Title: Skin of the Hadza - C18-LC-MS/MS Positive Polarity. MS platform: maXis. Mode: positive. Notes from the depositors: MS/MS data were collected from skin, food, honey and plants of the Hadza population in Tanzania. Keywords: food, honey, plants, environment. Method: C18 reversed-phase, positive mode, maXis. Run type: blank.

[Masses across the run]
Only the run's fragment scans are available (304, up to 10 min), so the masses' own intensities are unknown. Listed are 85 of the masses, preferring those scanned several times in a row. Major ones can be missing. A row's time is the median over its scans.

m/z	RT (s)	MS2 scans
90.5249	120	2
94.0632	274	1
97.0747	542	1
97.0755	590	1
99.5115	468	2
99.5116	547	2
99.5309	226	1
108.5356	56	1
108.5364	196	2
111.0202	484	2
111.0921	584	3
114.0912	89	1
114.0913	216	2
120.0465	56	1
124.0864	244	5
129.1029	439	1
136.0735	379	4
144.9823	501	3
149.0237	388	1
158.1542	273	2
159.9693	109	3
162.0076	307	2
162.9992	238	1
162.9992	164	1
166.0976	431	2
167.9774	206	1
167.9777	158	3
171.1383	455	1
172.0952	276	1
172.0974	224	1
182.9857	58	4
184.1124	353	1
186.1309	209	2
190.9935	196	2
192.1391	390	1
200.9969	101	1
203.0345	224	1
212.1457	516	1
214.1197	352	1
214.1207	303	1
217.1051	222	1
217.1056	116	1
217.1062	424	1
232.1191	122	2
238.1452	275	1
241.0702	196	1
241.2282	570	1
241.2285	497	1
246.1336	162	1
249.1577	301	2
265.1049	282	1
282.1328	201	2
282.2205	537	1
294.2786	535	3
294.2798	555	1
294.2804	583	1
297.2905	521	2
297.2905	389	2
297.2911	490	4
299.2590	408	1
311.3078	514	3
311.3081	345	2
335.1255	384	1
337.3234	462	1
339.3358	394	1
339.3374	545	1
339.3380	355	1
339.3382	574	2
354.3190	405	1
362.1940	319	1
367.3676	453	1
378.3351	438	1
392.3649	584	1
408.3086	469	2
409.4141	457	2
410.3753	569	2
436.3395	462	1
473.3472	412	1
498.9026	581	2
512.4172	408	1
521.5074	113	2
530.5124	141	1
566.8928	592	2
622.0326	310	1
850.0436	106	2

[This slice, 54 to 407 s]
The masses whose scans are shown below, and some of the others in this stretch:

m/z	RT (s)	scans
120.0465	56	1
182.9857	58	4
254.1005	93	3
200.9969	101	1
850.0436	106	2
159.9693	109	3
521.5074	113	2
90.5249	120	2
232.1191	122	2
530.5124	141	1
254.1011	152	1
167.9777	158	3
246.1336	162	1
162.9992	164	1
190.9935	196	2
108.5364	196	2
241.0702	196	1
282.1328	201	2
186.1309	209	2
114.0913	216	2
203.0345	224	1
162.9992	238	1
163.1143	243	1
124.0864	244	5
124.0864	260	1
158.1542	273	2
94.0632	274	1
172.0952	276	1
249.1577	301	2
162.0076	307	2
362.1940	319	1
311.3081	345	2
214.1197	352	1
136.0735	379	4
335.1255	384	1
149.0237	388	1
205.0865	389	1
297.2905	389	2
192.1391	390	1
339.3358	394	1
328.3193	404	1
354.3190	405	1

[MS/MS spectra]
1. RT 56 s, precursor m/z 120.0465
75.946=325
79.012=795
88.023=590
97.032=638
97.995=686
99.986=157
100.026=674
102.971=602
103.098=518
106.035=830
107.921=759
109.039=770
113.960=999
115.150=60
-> Unknown.

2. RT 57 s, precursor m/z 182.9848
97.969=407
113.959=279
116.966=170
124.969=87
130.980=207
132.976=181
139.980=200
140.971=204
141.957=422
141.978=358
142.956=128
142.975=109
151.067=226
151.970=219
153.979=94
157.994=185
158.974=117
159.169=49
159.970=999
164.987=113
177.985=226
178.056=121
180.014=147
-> Likely inorganic or metal-containing ion. A better scan would help confirm this.

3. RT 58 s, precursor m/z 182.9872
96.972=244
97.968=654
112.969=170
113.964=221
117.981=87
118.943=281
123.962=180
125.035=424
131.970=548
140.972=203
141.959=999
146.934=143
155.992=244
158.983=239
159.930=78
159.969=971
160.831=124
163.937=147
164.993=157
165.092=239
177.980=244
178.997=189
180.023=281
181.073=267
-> Likely inorganic or metal-containing ion. A better scan would help confirm this.

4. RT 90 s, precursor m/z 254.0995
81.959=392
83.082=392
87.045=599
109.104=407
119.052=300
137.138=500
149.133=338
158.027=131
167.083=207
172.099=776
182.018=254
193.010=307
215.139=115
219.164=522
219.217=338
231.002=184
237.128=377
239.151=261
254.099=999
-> Fragments with one fitting formula: 87.045 C4H7O2+.

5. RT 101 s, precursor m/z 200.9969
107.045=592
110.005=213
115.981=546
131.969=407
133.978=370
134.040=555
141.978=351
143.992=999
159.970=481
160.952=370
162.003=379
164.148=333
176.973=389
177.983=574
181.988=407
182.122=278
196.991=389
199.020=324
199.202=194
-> Best ion formula, uncertain: C6H5N2O4S+. Another ion of the same compound would help confirm this. Much of the strong signal is not assigned to this ion.

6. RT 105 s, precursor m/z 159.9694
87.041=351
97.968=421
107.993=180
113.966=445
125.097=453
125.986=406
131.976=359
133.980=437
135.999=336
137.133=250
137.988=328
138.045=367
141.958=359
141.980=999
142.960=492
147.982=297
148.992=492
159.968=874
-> Precursor loses H2O to 141.958.

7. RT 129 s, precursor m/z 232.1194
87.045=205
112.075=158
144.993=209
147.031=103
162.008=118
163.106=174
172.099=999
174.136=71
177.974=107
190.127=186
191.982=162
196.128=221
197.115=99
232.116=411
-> Best ion formula, uncertain: C10H18NO5+. A better scan would help confirm this.
Peak assignments:
- m/z 232.116 C10H18NO5+ (precursor)
- m/z 172.099 C8H14NO3+
- m/z 112.075 C6H10NO+
- m/z 87.045 C4H7O2+

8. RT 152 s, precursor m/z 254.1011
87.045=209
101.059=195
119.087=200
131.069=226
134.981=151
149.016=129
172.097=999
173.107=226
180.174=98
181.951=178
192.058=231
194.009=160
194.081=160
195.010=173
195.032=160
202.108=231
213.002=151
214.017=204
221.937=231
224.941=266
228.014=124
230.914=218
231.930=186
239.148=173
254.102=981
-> Best ion formula, uncertain: C10H17NNaO5+.

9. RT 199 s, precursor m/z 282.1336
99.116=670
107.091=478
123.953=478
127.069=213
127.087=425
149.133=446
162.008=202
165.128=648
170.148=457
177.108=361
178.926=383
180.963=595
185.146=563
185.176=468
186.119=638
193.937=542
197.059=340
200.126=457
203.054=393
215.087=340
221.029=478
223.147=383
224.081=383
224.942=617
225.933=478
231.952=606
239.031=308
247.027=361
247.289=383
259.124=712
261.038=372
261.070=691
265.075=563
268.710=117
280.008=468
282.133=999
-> Fragments with one fitting formula: 149.133 C11H17+, 99.116 C7H15+.

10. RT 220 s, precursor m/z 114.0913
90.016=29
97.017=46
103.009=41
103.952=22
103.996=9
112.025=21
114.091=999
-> Best ion formula, uncertain: C6H12NO+.

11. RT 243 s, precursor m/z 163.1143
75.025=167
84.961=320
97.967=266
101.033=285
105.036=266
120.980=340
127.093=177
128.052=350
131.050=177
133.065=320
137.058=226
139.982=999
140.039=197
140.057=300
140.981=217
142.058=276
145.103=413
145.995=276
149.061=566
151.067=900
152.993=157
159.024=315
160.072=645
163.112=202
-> Precursor loses H2O to 145.103, 2 H2O to 127.093.

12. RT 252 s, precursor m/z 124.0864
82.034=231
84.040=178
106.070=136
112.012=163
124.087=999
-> Best ion formula, uncertain: C6H10N3+. A better scan would help confirm this.

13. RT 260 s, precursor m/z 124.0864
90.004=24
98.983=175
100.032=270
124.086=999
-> Best ion formula, uncertain: C6H10N3+. A better scan would help confirm this.

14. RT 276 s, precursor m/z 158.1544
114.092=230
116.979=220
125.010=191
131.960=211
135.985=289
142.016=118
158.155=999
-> Best ion formula, uncertain: C9H20NO+.

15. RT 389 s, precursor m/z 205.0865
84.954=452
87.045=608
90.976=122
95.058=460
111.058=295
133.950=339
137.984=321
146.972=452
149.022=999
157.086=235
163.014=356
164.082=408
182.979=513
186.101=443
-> Best ion formula, uncertain: C12H13O3+. Possibly formed in the source. Much of the strong signal is not assigned to this ion.

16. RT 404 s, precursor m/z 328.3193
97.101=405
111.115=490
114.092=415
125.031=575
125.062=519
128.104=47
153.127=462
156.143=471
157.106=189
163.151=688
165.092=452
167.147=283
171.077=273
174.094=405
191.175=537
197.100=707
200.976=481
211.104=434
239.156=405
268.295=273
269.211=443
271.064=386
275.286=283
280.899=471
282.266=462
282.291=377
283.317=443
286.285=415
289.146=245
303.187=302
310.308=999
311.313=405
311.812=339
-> Best ion formula, uncertain: C20H42NO2+. A better scan would help confirm this. Much of the strong signal is not assigned to this ion.

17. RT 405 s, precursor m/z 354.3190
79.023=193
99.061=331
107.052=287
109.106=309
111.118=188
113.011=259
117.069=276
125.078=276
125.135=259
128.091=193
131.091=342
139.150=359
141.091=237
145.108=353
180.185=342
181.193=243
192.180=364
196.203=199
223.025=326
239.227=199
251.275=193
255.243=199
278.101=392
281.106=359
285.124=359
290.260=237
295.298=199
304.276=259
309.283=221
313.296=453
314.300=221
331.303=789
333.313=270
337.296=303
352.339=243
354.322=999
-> Fragments with one fitting formula: 139.150 C10H19+, 111.118 C8H15+.

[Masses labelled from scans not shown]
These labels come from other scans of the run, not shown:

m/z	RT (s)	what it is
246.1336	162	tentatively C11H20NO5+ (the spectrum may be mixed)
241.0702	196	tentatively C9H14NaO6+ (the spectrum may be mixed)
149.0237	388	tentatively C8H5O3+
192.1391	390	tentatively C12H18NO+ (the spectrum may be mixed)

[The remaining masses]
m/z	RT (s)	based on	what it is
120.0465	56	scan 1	unassigned
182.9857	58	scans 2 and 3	probably an inorganic or metal-containing ion
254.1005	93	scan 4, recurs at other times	unassigned (perhaps background, or a peak's tail)
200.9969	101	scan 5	tentatively C6H5N2O4S+ (the spectrum may be mixed)
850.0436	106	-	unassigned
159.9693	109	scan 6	unassigned
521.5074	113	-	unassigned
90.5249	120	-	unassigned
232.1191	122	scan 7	tentatively C10H18NO5+
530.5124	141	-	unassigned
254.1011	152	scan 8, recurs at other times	tentatively C10H17NNaO5+ (perhaps background, or a peak's tail)
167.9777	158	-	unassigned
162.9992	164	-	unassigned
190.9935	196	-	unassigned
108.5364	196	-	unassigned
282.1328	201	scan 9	unassigned
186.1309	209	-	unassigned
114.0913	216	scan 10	tentatively C6H12NO+
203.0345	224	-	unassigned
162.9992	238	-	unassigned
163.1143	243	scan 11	unassigned
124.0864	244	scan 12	tentatively C6H10N3+
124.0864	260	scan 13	tentatively C6H10N3+
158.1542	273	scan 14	tentatively C9H20NO+
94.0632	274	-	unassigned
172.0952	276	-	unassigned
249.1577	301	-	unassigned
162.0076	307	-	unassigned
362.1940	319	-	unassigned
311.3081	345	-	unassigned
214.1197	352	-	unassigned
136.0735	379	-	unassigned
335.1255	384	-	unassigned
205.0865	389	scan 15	tentatively C12H13O3+ (the spectrum may be mixed)
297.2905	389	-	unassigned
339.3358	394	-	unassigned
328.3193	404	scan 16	tentatively C20H42NO2+ (the spectrum may be mixed)
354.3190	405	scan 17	unassigned